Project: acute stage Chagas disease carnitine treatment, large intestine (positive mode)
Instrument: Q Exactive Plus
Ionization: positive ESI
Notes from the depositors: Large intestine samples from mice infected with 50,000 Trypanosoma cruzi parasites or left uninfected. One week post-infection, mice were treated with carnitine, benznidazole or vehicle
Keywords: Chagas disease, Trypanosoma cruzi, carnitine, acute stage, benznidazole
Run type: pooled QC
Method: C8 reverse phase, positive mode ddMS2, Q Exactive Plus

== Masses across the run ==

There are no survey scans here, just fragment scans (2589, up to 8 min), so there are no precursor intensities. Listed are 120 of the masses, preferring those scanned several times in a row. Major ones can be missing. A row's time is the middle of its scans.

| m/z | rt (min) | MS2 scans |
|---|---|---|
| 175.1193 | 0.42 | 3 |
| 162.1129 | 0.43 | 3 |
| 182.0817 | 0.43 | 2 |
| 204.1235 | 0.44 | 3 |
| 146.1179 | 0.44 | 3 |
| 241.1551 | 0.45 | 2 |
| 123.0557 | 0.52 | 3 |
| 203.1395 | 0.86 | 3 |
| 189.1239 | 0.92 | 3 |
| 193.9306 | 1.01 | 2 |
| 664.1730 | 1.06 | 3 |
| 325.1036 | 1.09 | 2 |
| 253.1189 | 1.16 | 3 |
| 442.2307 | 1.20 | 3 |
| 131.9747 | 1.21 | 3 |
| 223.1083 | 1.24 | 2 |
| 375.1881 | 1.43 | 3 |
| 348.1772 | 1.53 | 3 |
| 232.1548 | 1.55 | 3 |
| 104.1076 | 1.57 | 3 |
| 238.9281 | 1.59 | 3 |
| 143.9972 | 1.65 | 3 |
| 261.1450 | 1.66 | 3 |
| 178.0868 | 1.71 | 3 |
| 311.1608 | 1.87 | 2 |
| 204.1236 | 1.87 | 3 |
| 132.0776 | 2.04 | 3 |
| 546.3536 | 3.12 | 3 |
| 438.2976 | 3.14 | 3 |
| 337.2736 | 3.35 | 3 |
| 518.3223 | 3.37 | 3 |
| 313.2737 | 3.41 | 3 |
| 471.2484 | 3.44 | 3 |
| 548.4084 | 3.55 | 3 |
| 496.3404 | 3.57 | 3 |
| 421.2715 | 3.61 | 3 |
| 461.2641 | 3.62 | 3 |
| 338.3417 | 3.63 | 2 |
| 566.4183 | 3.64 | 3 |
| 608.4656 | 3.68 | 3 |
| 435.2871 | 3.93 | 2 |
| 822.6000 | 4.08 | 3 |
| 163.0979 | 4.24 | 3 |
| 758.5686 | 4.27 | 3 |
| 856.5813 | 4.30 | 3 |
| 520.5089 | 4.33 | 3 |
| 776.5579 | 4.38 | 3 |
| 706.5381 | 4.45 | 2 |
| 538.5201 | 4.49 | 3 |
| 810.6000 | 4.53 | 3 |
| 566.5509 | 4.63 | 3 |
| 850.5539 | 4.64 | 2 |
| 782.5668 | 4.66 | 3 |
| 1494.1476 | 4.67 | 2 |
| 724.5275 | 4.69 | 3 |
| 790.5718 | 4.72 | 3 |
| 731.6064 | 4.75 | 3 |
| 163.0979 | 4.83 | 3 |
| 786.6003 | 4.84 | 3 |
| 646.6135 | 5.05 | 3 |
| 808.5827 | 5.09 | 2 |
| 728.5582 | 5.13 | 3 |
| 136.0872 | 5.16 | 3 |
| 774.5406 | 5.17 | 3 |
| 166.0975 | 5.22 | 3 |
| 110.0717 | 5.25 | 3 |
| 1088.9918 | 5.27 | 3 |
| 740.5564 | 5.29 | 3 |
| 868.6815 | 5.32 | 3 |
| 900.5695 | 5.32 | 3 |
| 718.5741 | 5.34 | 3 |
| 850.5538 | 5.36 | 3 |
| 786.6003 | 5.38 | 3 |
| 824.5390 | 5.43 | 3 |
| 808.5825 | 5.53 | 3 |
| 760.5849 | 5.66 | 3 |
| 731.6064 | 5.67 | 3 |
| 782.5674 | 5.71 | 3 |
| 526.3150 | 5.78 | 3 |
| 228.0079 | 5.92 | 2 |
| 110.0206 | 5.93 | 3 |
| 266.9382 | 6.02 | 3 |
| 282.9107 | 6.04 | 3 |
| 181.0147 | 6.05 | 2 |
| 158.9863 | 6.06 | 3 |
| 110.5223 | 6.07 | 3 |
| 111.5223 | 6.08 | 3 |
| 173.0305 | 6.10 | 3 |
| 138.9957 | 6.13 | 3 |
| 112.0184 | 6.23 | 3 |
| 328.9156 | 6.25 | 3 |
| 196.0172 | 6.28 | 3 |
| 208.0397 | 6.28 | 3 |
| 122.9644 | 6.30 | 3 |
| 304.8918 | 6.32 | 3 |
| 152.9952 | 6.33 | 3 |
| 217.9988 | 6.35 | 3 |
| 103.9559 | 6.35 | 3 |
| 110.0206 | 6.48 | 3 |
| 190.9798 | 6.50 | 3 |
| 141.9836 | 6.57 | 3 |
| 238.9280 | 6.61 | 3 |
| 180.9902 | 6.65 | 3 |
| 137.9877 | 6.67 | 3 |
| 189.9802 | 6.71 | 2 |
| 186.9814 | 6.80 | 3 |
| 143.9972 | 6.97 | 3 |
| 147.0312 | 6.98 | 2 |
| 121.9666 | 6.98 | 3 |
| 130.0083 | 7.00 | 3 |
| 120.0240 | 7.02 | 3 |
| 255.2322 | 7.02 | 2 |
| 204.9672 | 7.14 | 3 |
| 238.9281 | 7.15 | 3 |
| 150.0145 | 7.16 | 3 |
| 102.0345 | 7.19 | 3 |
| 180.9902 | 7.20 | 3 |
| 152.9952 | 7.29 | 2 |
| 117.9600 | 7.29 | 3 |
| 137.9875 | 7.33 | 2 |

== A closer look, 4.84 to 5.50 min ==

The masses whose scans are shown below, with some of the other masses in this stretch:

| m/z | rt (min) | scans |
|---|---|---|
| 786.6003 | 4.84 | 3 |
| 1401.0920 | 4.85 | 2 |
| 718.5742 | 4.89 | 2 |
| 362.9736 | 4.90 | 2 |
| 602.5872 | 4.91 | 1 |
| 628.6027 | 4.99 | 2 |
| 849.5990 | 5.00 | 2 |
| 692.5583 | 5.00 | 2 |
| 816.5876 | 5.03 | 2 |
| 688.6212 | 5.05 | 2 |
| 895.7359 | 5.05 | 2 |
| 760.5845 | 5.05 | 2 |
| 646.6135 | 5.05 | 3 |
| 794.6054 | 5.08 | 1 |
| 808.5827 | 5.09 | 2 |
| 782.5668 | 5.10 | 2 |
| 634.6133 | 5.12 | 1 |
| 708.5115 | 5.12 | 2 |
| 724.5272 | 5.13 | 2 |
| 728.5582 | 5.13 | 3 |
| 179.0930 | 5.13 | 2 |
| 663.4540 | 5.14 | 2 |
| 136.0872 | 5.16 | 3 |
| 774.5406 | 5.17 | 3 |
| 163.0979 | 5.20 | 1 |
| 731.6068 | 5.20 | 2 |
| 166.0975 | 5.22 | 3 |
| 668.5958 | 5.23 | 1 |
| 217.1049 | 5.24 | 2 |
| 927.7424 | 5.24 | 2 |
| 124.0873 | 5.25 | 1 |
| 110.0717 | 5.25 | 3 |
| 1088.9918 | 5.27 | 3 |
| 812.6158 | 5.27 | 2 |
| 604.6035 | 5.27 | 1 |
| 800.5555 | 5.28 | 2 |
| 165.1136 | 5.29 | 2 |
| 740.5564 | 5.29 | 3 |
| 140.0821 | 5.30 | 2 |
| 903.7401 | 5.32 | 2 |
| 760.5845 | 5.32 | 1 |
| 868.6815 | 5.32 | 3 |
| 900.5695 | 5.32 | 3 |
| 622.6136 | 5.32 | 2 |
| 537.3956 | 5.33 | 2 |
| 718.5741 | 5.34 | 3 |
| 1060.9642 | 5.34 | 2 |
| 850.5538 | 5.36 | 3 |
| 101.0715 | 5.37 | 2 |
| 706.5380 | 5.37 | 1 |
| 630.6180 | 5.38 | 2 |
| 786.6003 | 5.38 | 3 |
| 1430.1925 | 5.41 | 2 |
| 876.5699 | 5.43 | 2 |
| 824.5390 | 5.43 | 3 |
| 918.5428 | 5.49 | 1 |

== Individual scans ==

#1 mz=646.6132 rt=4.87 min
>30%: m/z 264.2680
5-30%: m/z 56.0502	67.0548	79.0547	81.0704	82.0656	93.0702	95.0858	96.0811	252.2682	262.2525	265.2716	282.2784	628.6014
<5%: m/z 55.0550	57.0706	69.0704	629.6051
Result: ceramide; Cer 18:1;O2/24:2; C42H79NO3; [M+H]+.

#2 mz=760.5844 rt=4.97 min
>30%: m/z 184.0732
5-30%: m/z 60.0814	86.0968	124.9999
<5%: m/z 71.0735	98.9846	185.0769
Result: phosphatidylcholine; PC 34:1; C42H82NO8P; [M+H]+. Only the total of carbons and double bonds is known.

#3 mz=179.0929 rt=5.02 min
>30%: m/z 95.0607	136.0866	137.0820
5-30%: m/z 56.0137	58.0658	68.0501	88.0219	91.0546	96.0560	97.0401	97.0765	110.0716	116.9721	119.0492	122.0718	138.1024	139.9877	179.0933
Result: Composition C8H11N4O+; not identified further. Estimated probability 0.91.
Structure candidates for C8H10N4O [M+H]+, most likely first: 5-methyl-3-[(4-methylpyrazol-1-yl)methyl]-1,2,4-oxadiazole, Cc1cnn(Cc2noc(C)n2)c1 (0.07); 5-methyl-3-[(5-methylpyrazol-1-yl)methyl]-1,2,4-oxadiazole, Cc1nc(Cn2nccc2C)no1 (0.05); none of these (0.88)

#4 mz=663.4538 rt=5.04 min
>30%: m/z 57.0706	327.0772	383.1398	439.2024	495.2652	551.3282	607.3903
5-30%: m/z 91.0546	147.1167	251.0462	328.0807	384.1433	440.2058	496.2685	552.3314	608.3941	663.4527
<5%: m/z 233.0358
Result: Level 3: C42H63O4P | [M+H]+ | Tris(2,4-di-tert-butylphenyl)phosphate or isomer | CC(C)(C)c1ccc(OP(=O)(Oc2ccc(C(C)(C)C)cc2C(C)(C)C)Oc2ccc(C(C)(C)C)cc2C(C)(C)C)c(C(C)(C)C)c1. Class: Organic acids and derivatives > Organic phosphoric acids and derivatives.

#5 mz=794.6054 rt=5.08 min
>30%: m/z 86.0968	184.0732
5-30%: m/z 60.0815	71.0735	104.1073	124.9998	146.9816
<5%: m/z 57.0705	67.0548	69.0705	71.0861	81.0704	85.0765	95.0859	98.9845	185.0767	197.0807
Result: Lipid PC O-38:5 (C46H84NO7P, [M+H]+); chains and positions are not fixed. Estimated probability 0.93.

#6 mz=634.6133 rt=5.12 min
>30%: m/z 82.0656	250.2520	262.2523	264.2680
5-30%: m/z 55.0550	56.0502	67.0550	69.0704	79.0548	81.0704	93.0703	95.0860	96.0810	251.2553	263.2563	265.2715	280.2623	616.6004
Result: [M+H]+ of Cer 41:2;O2, C41H79NO3 (rule-based lipid annotation).

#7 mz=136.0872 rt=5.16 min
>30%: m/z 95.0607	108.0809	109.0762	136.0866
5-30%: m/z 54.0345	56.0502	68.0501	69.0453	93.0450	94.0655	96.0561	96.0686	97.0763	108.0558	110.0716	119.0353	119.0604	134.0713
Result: Composition C7H10N3+; not identified further. Estimated probability 0.94.

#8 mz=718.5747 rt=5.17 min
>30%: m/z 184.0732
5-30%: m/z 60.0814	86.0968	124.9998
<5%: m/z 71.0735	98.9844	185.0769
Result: [M+H]+ of PC O-32:1, C40H80NO7P (rule-based lipid annotation).

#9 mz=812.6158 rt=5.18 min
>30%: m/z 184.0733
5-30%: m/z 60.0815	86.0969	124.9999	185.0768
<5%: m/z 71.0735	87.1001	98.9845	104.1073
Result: PC 38:3, C46H86NO8P, [M+H]+; phosphatidylcholine by its class-specific fragments.

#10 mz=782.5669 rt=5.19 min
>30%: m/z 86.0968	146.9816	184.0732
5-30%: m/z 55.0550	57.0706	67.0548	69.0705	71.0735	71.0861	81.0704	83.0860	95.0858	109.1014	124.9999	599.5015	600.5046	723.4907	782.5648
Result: This mass peaks at the same time as that of scan 2, and together they fit one molecule, C42H82NO8P, as [M+H]+ there and [M+Na]+ here. So this ion is probably C42H82NNaO8P+.

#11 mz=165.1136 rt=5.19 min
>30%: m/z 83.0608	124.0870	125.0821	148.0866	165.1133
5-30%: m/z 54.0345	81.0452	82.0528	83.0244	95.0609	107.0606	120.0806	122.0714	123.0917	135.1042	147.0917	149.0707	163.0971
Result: Composition C8H13N4+; not identified further. Estimated probability 1.00.

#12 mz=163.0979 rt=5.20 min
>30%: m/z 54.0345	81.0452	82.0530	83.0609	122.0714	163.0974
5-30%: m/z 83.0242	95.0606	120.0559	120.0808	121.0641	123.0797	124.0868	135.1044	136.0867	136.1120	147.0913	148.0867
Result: Composition C8H11N4+; not identified further. Estimated probability 1.00.

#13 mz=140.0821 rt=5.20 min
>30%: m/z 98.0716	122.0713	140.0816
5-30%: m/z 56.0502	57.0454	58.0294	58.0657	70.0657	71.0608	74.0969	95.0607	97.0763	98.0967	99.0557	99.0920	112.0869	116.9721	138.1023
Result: C6H10N3O+; most likely C6H9N3O as [M+H]+. No structure assigned. Estimated probability 0.86.

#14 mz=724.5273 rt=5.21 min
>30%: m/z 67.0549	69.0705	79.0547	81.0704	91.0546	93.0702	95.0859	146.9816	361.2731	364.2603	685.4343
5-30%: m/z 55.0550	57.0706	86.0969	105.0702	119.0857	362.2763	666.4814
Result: Composition C41H75NO7P+; not identified further. Estimated probability 1.00. Likely class: Glycerophospholipids.

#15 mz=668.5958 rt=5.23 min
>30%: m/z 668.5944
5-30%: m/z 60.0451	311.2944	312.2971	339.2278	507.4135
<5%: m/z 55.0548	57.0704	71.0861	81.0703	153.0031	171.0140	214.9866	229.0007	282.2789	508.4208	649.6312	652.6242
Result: Lipid Cer 42:3;O2 (C42H79NO3, [M+Na]+); chains and positions are not fixed. Another ion of the same compound would help confirm this. Estimated probability 0.92.

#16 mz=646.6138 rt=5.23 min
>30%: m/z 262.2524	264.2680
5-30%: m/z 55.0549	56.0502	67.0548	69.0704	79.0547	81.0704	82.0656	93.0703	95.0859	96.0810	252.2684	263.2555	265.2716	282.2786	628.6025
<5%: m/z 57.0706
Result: Fragments are those of a ceramide. Mass fits Cer 42:3;O2, C42H79NO3, as [M+H]+.

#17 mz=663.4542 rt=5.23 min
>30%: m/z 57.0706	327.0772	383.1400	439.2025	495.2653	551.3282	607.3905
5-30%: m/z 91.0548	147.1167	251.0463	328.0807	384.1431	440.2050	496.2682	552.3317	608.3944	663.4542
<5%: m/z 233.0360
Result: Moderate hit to Tris(2,4-di-tert-butylphenyl)phosphate, CC(C)(C)c1cc(C(C)(C)C)ccc1OP(=O)(Oc1ccc(C(C)(C)C)cc1C(C)(C)C)Oc1ccc(C(C)(C)C)cc1C(C)(C)C; C42H63O4P as [M+H]+. The formula is firmer than the structure. Compound class: Organic phosphoric acids and derivatives.

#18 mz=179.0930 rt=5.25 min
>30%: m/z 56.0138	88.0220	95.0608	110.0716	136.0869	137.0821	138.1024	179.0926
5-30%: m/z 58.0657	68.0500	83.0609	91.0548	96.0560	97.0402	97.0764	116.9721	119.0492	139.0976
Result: Best ion formula, uncertain: C8H11N4O+. Estimated probability 0.84.

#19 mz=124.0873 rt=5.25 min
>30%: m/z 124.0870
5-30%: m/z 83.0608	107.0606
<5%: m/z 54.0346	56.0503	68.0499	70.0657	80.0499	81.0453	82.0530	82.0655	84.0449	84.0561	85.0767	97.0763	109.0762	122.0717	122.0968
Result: Composition C6H10N3+; not identified further. Estimated probability 1.00.

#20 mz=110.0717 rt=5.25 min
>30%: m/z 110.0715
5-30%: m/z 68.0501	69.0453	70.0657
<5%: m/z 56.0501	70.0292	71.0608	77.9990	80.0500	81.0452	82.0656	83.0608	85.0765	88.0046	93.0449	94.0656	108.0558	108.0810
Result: Composition C5H8N3+; not identified further. Estimated probability 1.00.

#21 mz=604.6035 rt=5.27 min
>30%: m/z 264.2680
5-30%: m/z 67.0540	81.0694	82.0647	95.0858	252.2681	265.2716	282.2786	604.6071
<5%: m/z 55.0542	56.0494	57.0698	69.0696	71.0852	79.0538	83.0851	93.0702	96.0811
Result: ceramide; Cer 18:1;O2/22:0; C40H79NO3; [M+H-H2O]+. Double-bond positions are not determined.

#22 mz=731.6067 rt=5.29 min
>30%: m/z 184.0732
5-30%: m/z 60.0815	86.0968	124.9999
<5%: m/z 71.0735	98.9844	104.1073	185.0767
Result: sphingomyelin; SM 36:1;O2; C41H83N2O6P; [M+H]+.

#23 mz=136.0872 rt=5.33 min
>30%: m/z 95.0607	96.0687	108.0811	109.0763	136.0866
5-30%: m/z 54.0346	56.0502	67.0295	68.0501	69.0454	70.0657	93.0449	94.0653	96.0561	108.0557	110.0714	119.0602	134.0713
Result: Losses from the precursor: NH3 to 119.0602, HCN to 109.0763, C2H4 to 108.0557. Composition C7H10N3+; not identified further. Estimated probability 1.00.

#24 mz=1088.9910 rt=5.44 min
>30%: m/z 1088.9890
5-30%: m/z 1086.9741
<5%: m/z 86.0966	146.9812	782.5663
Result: Composition C70H131NNaO5+; not identified further. Another ion of the same compound would help confirm this.

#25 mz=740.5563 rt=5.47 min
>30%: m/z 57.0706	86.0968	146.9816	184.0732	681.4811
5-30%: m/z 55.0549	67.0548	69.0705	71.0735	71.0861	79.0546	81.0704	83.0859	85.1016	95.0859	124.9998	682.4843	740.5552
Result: This mass peaks at the same time as that of scan 8, and together they fit one molecule, C40H80NO7P, as [M+H]+ there and [M+Na]+ here. The ion is then C40H80NNaO7P+.

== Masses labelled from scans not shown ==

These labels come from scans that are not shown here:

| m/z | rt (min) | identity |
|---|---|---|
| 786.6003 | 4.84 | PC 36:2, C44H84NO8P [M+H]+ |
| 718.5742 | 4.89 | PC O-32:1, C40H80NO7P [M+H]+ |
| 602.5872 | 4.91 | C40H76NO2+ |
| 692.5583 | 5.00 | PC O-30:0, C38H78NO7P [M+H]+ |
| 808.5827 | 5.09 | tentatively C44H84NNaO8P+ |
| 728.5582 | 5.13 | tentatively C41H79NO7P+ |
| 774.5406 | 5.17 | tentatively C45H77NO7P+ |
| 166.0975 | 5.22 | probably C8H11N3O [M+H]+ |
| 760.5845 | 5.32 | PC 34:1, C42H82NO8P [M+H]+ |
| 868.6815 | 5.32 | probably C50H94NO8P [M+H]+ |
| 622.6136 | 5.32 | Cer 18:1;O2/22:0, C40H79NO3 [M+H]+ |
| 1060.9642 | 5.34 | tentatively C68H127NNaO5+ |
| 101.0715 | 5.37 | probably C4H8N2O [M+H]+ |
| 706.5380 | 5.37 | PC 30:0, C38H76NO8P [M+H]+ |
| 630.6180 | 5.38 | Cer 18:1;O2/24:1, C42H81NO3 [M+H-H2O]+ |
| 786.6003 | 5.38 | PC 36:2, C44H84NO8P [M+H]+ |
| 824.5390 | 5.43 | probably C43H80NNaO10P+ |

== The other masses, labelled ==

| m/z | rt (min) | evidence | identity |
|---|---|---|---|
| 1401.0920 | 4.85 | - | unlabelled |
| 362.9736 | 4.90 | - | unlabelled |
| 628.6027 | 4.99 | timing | probably [M+H-H2O]+ of the molecule that gives 646.6135 (Cer 18:1;O2/24:2) |
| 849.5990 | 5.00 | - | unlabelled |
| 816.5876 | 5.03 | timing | probably [M+Na]+ of the molecule that gives 794.6054 (PC O-38:5) |
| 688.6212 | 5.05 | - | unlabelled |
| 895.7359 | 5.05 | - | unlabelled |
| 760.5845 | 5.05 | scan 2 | PC 34:1, C42H82NO8P [M+H]+ |
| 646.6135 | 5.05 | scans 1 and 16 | Cer 18:1;O2/24:2, C42H79NO3 [M+H]+ |
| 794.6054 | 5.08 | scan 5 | PC O-38:5, C46H84NO7P [M+H]+ |
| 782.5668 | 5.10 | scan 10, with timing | probably [M+Na]+ of the molecule that gives 760.5845 (PC 34:1) |
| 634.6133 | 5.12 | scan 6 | Cer 41:2;O2, C41H79NO3 [M+H]+ |
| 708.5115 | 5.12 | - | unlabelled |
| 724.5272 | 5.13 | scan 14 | C41H75NO7P+ |
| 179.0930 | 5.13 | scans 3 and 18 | C8H11N4O+ |
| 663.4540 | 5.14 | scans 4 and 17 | tentatively Tris(2,4-di-tert-butylphenyl)phosphate or an isomer, C42H63O4P [M+H]+, usually a lab contaminant |
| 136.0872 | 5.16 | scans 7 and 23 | C7H10N3+ |
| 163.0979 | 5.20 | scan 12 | C8H11N4+ |
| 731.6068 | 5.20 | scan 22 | SM 36:1;O2, C41H83N2O6P [M+H]+ |
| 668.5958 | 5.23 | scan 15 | likely Cer 42:3;O2, C42H79NO3 [M+Na]+ |
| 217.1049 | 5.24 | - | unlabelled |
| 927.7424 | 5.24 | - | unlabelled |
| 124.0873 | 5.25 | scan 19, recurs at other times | C6H10N3+ (perhaps background, or a peak's tail) |
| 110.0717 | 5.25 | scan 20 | C5H8N3+ |
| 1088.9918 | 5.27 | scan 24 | probably C70H131NNaO5+ |
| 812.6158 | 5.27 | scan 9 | PC 38:3, C46H86NO8P [M+H]+ |
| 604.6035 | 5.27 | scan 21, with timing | probably [M+H-H2O]+ of the molecule that gives 622.6136 (Cer 18:1;O2/22:0) |
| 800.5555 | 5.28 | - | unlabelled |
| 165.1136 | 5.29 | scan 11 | C8H13N4+ |
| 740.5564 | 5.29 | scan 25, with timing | probably [M+Na]+ of the molecule that gives 718.5741 (PC O-32:1) |
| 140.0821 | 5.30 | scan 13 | probably C6H9N3O [M+H]+ |
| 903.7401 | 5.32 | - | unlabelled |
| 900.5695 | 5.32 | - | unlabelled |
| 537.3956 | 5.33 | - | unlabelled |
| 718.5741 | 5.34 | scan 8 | PC O-32:1, C40H80NO7P [M+H]+ |
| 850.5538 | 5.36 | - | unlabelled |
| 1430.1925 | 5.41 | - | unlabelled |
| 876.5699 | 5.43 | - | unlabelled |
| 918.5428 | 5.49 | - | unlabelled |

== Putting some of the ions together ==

- At 5.05 min, 2 masses probably come from one molecule, PC 34:1 (C42H82NO8P): 760.5845 [M+H]+ and 782.5668 [M+Na]+.
- At 5.05 min, 2 masses probably come from one molecule, Cer 18:1;O2/24:2 (C42H79NO3): 646.6135 [M+H]+ and 628.6027 [M+H-H2O]+.
- At 5.08 min, 2 masses probably come from one molecule, PC O-38:5 (C46H84NO7P): 794.6054 [M+H]+ and 816.5876 [M+Na]+.
- At 5.32 min, 2 masses probably come from one molecule, Cer 18:1;O2/22:0 (C40H79NO3): 622.6136 [M+H]+ and 604.6035 [M+H-H2O]+.
- At 5.34 min, 2 masses probably come from one molecule, PC O-32:1 (C40H80NO7P): 718.5741 [M+H]+ and 740.5564 [M+Na]+.